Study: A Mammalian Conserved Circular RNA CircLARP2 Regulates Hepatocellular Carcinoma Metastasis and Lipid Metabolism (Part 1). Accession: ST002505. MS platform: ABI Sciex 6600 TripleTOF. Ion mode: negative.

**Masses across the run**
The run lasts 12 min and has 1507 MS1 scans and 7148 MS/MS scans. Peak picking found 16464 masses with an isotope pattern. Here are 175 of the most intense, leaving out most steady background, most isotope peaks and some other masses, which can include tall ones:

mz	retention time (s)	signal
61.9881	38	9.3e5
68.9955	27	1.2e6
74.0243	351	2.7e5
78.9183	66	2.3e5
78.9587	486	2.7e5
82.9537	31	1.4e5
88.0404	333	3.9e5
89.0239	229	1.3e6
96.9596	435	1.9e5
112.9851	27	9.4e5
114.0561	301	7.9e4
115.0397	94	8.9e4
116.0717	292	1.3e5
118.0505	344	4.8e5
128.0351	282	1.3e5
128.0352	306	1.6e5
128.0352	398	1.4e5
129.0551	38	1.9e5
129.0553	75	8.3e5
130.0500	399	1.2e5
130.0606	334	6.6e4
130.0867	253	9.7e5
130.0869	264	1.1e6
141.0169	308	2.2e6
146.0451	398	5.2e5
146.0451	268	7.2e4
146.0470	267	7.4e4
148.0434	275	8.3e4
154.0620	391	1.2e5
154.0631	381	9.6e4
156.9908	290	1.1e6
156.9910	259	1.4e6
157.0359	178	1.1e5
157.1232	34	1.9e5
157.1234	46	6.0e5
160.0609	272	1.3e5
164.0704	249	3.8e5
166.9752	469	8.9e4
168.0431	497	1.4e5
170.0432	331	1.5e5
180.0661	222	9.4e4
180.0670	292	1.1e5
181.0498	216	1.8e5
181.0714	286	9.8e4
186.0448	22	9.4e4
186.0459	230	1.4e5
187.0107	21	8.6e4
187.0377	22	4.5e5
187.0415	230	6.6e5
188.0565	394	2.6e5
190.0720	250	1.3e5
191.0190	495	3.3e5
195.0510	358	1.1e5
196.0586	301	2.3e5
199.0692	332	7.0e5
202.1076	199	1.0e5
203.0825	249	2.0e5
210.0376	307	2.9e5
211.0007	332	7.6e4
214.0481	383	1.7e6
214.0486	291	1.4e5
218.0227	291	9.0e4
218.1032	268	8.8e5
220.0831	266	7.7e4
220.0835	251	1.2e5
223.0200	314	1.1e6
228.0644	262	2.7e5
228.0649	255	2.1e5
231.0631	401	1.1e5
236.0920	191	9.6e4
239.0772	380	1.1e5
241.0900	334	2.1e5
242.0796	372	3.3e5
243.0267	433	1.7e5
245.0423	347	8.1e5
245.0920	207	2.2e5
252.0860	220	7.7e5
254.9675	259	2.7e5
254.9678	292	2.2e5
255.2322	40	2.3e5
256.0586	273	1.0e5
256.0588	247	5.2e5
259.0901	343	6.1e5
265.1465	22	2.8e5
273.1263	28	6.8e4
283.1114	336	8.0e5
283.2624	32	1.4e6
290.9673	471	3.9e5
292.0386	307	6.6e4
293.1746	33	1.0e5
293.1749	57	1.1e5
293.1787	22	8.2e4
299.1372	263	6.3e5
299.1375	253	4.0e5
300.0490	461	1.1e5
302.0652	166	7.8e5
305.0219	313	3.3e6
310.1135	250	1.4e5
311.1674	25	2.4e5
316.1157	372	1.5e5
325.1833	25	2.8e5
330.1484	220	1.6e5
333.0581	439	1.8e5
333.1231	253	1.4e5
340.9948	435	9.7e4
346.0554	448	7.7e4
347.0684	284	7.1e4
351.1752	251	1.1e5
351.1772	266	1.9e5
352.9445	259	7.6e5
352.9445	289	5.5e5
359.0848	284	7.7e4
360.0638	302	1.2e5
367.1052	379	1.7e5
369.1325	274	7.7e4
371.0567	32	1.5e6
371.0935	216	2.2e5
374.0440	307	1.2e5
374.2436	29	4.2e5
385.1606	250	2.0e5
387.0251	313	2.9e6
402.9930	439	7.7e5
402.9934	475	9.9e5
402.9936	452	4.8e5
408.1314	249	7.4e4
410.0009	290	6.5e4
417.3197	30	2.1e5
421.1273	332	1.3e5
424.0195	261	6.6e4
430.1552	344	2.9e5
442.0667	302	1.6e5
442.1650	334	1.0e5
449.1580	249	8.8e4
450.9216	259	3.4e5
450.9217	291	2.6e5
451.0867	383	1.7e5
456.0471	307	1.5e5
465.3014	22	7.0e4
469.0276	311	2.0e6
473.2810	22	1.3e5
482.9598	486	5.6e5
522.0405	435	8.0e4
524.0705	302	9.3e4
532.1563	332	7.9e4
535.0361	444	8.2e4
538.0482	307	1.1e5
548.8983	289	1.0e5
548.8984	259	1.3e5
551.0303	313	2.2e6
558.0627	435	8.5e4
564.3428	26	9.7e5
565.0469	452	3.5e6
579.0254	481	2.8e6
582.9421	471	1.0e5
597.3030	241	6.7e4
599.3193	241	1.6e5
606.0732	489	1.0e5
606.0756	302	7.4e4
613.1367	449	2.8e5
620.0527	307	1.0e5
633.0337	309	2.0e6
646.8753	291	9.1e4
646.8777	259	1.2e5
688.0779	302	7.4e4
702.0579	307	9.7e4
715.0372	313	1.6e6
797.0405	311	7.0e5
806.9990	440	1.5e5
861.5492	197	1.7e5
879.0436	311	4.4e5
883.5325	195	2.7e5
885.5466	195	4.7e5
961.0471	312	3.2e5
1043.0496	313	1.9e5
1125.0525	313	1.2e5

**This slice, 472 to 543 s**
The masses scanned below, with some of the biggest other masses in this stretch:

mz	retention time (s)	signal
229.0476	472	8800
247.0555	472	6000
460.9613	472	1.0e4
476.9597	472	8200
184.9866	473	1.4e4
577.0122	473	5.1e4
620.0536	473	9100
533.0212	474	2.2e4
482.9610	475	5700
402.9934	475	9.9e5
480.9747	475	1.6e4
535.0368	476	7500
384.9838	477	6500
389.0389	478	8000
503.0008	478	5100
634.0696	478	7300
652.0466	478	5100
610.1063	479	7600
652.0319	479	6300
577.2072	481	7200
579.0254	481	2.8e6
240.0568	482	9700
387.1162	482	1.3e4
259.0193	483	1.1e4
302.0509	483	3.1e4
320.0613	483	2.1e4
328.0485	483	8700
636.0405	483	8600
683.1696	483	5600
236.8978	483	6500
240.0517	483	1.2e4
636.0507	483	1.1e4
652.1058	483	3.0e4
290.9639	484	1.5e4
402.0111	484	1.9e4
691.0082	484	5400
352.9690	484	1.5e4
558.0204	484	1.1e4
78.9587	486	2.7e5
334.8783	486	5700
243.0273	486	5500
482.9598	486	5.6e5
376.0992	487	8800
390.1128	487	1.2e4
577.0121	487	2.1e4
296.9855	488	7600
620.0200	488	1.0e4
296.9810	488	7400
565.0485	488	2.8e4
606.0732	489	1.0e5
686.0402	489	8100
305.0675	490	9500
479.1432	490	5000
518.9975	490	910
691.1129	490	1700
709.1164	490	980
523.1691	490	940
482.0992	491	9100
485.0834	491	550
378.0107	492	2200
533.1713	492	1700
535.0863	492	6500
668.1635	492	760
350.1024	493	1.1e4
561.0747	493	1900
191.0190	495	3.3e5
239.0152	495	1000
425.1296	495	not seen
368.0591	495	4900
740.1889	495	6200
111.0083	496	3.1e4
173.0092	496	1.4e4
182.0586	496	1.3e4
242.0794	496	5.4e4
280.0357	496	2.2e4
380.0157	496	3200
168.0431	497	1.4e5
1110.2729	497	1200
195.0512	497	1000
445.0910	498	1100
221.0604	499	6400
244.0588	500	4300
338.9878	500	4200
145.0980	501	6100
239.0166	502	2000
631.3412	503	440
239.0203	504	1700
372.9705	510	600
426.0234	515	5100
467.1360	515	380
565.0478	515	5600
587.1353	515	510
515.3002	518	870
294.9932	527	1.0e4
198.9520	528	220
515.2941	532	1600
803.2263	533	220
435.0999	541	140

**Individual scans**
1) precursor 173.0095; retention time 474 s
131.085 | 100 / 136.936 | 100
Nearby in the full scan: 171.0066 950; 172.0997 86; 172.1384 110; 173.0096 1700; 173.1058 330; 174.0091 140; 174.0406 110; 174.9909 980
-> Composition C6H5O6-; not identified further. This ion alone may not settle the call. Much of the strong signal is not assigned to this ion.

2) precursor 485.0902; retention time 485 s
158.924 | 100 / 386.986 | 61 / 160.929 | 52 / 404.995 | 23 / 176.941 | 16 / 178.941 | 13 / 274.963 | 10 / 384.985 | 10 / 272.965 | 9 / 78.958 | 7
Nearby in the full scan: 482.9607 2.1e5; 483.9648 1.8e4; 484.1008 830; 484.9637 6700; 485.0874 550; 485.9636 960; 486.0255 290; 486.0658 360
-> Likely inorganic or metal-containing ion. The spectrum may be mixed.

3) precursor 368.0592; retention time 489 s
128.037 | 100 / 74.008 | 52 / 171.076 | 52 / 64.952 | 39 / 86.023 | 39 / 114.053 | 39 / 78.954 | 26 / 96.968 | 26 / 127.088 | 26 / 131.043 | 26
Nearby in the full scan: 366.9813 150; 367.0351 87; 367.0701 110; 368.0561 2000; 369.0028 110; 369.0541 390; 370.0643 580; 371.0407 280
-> Best ion formula, uncertain: C11H18N3O7S2-.
Ranked candidates for C11H19N3O7S2 [M-H]-:
0.38 NC(CCC(=O)NC(CSSCC(N)C(=O)O)C(=O)O)C(=O)O
0.04 gamma-glutamylcystine, NC(CCC(=O)C(SSCC(N)C(=O)O)C(N)C(=O)O)C(=O)O
0.58 not listed
Fragment ions:
64.952 = HS2-
74.008 = C2H4NS-
86.023 = C3H4NO2-
127.088 = C6H11N2O-
128.037 = C5H6NO3-
171.076 = C7H11N2O3- (C4H7NO4S2 lost)

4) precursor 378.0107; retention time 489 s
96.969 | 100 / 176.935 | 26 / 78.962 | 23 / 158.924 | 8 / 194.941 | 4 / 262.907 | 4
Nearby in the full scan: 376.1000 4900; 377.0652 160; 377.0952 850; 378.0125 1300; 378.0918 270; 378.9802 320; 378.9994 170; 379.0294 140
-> Likely inorganic or metal-containing ion.

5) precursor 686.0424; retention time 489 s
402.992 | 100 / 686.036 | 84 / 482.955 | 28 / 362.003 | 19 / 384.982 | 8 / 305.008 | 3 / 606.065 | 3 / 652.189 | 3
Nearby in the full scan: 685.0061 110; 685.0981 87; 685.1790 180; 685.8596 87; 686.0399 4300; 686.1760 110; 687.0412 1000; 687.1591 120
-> Likely formula C17H28N3O20P3 ([M-H]-, ion C17H27N3O20P3-). Likely class: Pyrimidine nucleotides.
Ranked candidates for C17H28N3O20P3 [M-H]-:
0.16 CC(=O)NC1C(OP(=O)(O)OP(=O)(O)OCC2OC(n3ccc(=O)[nH]c3=O)C(O)C2O)OC(CO)C(O)C1OP(=O)(O)O
0.15 CC(=O)NC1C(OP(=O)(O)OP(=O)(O)OP(=O)(O)OCC2OC(n3ccc(=O)[nH]c3=O)C(O)C2O)OC(CO)C(O)C1O (in silico)
0.06 CC(=O)NC1C(OP(=O)(O)OP(=O)(O)OCC2OC(n3ccc(=O)[nH]c3=O)C(O)C2O)OC(COP(=O)(O)O)C(O)C1O
0.63 not listed

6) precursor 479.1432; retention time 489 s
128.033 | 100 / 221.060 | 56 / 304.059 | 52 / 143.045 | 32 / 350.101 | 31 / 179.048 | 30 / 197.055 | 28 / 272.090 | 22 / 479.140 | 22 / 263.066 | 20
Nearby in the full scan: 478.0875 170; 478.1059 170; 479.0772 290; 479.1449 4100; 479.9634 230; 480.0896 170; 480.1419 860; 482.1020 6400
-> Losses from the precursor: C5H7NO3 to 350.101. Low-mass fragments fit 143.045 C5H7N2O3-.

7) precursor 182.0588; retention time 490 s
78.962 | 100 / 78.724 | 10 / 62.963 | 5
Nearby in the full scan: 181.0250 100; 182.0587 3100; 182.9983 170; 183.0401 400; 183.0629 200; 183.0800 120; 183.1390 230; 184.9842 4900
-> Composition C5H13NO4P-; not identified further. This ion alone may not settle the call. Much of the strong signal is not assigned to this ion.

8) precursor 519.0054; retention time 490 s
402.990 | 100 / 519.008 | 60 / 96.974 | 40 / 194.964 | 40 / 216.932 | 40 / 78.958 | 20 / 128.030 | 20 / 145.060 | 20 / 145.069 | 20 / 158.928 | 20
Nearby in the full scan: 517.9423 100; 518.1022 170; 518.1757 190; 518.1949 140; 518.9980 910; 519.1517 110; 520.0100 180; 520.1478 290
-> Likely inorganic or metal-containing ion.

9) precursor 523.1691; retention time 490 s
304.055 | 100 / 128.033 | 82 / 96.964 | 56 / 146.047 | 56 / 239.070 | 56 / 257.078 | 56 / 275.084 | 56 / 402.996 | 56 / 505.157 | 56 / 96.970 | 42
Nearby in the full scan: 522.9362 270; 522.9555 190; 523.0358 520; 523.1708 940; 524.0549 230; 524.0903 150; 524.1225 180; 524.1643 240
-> Tentative formulas, best first: C23H30FN4O5P2-, score 0.11. Losses from the precursor: H2O to 505.157. The spectrum may be mixed.

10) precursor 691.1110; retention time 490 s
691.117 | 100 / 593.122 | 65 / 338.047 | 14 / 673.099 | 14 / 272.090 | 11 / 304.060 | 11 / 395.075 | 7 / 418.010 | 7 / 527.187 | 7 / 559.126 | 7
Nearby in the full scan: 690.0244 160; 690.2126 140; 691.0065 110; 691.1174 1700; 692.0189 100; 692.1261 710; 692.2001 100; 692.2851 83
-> Losses from the precursor: H2O to 673.099.

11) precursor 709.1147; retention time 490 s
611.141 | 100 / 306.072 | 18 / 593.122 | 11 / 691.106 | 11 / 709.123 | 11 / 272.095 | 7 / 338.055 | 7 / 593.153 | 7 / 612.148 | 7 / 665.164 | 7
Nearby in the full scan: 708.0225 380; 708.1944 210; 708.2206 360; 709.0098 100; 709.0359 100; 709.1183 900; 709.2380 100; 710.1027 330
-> Losses from the precursor: H2O to 691.106, H3PO4 to 611.141.

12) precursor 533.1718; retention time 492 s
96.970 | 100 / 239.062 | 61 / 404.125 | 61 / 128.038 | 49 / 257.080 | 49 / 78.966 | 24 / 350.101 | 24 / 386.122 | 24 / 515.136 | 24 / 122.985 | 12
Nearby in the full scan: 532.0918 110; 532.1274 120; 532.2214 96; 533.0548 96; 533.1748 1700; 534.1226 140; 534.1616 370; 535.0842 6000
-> Best ion formula, uncertain: C20H29N4O13-. This ion alone may not settle the call.
Fragment ions:
386.122 = C15H20N3O9- (C5H9NO4 lost)

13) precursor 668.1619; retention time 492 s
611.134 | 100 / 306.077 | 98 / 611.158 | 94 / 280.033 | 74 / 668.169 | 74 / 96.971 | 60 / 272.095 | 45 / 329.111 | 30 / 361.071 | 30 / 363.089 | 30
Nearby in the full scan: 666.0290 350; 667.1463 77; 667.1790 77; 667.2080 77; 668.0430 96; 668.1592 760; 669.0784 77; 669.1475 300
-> Tentative formulas, best first: C25H35NO18P-, score 0.11.

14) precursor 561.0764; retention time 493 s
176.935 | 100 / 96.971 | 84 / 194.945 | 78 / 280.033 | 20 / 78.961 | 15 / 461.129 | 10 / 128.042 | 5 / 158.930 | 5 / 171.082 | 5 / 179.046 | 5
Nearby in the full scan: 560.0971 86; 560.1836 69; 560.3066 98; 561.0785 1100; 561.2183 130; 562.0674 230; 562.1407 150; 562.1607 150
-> Likely inorganic or metal-containing ion.

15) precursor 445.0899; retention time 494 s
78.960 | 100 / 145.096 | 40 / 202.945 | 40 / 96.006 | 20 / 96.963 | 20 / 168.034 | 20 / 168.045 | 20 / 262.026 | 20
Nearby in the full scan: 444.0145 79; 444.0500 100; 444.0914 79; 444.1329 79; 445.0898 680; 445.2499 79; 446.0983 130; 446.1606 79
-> Likely inorganic or metal-containing ion. This scan alone may not settle the call.

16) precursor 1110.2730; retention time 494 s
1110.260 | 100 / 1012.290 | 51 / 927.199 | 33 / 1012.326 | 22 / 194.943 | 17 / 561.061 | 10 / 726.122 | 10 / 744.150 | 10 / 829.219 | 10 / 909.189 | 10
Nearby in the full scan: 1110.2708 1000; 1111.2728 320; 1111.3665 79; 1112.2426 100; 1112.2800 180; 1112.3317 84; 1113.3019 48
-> Losses from the precursor: H3PO4 to 1012.290.

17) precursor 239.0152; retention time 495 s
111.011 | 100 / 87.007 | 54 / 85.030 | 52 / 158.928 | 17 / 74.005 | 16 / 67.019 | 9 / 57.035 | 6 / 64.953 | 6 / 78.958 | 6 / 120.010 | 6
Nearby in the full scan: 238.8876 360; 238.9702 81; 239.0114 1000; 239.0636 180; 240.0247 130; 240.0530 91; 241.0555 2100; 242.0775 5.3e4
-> [M-H]- of C6H12N2O4S2; best candidate, uncertain: Cystine, NC(CSSCC(N)C(=O)O)C(=O)O.
Ranked candidates for C6H12N2O4S2 [M-H]-:
0.51 Cystine, NC(CSSCC(N)C(=O)O)C(=O)O
0.49 not listed
Fragment ions:
57.035 = C3H5O- (C3H6N2O3S2 lost)
64.953 = HS2- (C6H10N2O4 lost)
67.019 = C4H3O- (C2H8N2O3S2 lost)
74.005 = C2H4NS- (C4H7NO4S lost)
85.030 = C4H5O2- (C2H6N2O2S2 lost)
87.007 = C3H3O3- (C3H8N2OS2 lost)
111.011 = C2H7O3S- (C4H4N2OS lost)

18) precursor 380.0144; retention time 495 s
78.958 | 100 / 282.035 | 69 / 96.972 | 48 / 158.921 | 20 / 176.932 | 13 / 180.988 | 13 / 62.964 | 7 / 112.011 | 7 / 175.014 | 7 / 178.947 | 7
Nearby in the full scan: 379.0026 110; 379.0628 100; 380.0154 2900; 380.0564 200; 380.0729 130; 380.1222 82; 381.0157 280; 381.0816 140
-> Composition C8H16NO12P2-; not identified further. Likely class: Organooxygen compounds.
Fragment ions:
78.958 = O3P-

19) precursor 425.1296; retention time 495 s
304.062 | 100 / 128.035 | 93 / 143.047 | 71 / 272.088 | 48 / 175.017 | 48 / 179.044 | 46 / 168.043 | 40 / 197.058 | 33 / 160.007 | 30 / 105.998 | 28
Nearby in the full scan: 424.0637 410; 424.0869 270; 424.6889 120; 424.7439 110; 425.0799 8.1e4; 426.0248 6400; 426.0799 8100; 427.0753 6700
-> Tentative formulas, best first: C21H21N4O4S-, score 0.08.

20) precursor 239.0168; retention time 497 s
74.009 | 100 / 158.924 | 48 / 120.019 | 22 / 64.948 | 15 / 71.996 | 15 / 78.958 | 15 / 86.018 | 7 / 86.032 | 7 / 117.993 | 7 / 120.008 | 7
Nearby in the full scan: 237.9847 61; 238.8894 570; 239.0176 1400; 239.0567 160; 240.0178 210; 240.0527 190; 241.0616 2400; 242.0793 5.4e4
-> [M-H]- of C6H12N2O4S2, probably Cystine, NC(CSSCC(N)C(=O)O)C(=O)O. Much of the strong signal is not assigned to this ion.

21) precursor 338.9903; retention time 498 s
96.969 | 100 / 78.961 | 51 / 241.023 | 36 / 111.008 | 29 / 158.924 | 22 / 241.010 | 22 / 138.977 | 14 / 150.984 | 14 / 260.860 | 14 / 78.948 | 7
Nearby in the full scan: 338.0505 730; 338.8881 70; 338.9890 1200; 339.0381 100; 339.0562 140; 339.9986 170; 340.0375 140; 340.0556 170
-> Best ion formula, uncertain: C6H13O12P2-. This spectrum alone may not be enough to confirm it.
Ranked candidates:
0.23 1,6-di-O-phosphono-fructose, O=C(COP(=O)(O)O)C(O)C(O)C(O)COP(=O)(O)O as [M-H]-
0.12 Dihydroxyacetone phosphate, O=C(CO)COP(=O)(O)O as [2M-H]-
0.09 Fosfructose, O=P(O)(O)OCC1OC(O)(COP(=O)(O)O)C(O)C1O as [M-H]-
0.56 not listed
Fragment ions:
78.961 = O3P-
96.969 = H2O4P-
111.008 = C5H3O3-
241.010 = C6H10O8P- (H3PO4 lost)

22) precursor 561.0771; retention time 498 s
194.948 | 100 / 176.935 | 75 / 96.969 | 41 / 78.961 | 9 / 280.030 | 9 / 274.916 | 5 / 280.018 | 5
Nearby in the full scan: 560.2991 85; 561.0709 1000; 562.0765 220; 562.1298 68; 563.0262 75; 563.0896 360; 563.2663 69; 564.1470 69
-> Likely inorganic or metal-containing ion.

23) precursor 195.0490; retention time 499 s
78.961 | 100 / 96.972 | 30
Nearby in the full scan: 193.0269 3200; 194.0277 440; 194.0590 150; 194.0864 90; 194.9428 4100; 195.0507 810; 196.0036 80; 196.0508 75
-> Best ion formula, uncertain: C6H11O7-. This scan alone may not settle the call. Much of the strong signal is not assigned to this ion. The spectrum may be mixed.

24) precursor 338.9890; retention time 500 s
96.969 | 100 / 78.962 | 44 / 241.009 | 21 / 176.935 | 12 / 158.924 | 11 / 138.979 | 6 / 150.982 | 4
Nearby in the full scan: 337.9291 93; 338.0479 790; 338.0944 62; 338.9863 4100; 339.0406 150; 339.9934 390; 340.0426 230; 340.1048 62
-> Composition C6H13O12P2-; not identified further.
Fragment ions:
96.969 = H2O4P-
138.979 = C2H4O5P-
241.009 = C6H10O8P- (H3PO4 lost)

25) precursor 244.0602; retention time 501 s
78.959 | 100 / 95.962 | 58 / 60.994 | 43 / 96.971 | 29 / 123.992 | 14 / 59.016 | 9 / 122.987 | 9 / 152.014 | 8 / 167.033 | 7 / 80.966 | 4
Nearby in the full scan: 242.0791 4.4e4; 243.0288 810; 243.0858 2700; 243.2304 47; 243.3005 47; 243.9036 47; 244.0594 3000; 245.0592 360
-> Tentative formulas, best first: C6H15NO7P-, score 0.21.

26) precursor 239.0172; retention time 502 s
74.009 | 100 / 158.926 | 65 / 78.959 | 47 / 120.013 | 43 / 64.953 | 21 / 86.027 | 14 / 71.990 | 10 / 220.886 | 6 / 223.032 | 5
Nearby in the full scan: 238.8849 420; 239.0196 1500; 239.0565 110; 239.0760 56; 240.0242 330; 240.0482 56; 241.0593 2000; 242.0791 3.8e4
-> [M-H]- of C6H12N2O4S2, probably Cystine, NC(CSSCC(N)C(=O)O)C(=O)O. Much of the strong signal is not assigned to this ion.

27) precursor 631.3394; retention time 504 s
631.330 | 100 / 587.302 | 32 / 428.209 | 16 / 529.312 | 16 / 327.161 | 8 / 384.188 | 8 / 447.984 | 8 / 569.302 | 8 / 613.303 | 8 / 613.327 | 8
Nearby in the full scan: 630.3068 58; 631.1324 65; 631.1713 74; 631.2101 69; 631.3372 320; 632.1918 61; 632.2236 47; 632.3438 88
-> Tentative formulas, best first: C37H47N2O7-, score 0.21; C30H52N2O10P-, score 0.09. The spectrum may be mixed.

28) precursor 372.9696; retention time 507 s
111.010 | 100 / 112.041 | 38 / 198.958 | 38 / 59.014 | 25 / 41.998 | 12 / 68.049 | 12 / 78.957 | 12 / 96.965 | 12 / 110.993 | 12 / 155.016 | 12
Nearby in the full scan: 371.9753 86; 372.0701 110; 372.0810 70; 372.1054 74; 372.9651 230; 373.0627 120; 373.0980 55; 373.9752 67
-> Low-mass fragments fit 112.041 C5H6NO2-, 59.014 C2H3O2-.

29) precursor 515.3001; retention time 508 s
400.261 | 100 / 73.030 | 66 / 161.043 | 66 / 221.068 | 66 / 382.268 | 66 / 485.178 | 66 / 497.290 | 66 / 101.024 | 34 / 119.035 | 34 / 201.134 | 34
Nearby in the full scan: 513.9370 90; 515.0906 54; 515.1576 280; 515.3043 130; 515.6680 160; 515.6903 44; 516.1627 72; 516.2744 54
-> Likely formula C21H40N8O7 ([M-H]-, ion C21H39N8O7-). This scan alone may not settle the call. The spectrum may be mixed.
Fragment ions:
73.030 = C3H5O2-
101.024 = C4H5O3-

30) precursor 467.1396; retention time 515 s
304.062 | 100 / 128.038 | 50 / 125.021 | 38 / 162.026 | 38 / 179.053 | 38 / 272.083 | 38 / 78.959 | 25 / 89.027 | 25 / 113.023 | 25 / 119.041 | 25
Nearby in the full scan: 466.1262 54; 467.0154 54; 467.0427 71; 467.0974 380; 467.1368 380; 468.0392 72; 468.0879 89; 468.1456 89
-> Tentative formulas, best first: C23H23N4O5S-, score 0.17. The spectrum may be mixed.

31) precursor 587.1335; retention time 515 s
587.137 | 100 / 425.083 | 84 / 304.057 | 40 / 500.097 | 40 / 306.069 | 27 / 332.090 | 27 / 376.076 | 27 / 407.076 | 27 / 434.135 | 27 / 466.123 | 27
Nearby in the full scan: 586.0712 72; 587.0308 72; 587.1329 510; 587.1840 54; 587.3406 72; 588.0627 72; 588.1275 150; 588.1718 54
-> Losses from the precursor: C6H10O5 to 425.083.

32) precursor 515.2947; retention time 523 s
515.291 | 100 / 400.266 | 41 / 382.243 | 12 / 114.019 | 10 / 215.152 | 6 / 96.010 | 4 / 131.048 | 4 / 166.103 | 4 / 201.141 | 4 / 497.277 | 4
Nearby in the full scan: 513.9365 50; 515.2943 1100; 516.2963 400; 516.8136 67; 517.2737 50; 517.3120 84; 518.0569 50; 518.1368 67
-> Composition C21H39N8O7-; not identified further.
Fragment ions:
96.010 = C4H2NO2-
114.019 = C4H4NO3-
201.141 = C13H17N2-
215.152 = C9H19N4O2-
400.266 = C17H34N7O4- (C4H5NO3 lost)
515.291 = precursor

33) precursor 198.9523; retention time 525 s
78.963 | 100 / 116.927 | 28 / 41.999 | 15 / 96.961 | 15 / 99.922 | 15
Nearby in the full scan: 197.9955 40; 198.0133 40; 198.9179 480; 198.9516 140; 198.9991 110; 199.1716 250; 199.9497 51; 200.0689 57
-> Likely inorganic or metal-containing ion. The spectrum may be mixed.

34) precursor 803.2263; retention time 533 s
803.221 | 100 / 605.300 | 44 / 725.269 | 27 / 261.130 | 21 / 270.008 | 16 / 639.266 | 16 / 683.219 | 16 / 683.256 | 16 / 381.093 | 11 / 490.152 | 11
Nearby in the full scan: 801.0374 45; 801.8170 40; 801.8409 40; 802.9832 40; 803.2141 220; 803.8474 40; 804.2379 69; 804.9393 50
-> Unassigned.

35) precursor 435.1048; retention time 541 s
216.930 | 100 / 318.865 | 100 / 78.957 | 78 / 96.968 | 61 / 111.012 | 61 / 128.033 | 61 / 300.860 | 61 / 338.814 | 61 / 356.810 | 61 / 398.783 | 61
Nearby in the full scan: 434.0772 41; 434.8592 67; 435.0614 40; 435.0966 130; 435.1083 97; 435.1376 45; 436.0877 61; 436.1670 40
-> Not annotated. The spectrum may be mixed.

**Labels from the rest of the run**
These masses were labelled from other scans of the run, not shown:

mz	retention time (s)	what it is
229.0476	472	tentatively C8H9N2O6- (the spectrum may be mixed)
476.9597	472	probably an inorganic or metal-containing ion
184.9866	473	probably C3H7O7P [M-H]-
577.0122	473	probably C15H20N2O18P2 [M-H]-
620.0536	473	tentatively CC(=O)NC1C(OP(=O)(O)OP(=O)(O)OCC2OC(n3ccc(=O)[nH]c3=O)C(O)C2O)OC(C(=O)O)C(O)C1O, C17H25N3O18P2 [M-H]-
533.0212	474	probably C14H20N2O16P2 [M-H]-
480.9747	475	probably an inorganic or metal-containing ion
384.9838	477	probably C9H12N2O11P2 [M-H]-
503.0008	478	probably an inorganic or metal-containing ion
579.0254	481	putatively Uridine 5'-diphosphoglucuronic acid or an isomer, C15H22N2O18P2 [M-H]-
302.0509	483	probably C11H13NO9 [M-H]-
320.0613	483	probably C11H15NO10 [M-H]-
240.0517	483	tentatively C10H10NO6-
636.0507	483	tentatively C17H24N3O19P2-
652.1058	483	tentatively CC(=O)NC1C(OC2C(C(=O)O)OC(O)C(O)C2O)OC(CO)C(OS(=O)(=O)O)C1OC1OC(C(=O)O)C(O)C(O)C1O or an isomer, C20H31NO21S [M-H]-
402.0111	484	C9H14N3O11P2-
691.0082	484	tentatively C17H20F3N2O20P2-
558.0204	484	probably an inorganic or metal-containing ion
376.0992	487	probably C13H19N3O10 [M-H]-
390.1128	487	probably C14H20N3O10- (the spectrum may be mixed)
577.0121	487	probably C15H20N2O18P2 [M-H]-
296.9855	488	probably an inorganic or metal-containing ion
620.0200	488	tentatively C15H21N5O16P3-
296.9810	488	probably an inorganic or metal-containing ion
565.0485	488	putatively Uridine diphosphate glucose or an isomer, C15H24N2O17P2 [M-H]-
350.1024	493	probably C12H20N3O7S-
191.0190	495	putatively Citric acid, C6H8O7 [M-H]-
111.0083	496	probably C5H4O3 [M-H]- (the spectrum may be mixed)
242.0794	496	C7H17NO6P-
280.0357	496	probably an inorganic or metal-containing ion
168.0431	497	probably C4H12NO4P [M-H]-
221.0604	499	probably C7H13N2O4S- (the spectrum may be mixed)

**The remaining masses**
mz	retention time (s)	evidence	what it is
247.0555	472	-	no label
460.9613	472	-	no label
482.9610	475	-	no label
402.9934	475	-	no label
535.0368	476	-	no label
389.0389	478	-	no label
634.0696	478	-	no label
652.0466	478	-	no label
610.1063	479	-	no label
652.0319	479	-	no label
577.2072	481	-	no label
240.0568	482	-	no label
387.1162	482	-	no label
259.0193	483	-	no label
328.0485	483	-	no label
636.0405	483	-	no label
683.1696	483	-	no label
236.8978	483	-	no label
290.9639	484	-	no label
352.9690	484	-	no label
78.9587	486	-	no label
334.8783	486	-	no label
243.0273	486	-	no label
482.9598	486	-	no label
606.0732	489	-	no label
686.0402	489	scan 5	probably C17H28N3O20P3 [M-H]-
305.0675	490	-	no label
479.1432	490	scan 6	no label
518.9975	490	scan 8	probably an inorganic or metal-containing ion
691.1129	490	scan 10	no label
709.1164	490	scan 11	no label
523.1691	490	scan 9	no label
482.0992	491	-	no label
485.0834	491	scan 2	probably an inorganic or metal-containing ion
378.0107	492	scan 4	probably an inorganic or metal-containing ion
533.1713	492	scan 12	tentatively C20H29N4O13-
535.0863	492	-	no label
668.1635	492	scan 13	no label
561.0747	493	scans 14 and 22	probably an inorganic or metal-containing ion
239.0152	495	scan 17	tentatively Cystine, C6H12N2O4S2 [M-H]-
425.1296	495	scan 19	no label
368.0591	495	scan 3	tentatively C11H18N3O7S2-
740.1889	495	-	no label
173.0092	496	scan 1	probably C6H5O6- (the spectrum may be mixed)
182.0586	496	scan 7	probably C5H13NO4P- (the spectrum may be mixed)
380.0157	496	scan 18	C8H16NO12P2-
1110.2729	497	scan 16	no label
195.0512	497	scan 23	tentatively C6H11O7- (the spectrum may be mixed)
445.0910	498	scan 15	probably an inorganic or metal-containing ion
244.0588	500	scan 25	no label
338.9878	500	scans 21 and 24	tentatively C6H13O12P2-
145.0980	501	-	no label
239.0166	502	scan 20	likely Cystine, C6H12N2O4S2 [M-H]- (the spectrum may be mixed)
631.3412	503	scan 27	no label
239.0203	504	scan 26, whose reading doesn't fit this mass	no label
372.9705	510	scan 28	no label
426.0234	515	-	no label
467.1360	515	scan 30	no label
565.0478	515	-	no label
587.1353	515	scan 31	no label
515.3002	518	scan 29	probably C21H40N8O7 [M-H]- (the spectrum may be mixed)
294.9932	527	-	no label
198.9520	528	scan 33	probably an inorganic or metal-containing ion
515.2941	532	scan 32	C21H39N8O7-
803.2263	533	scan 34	no label
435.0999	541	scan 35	no label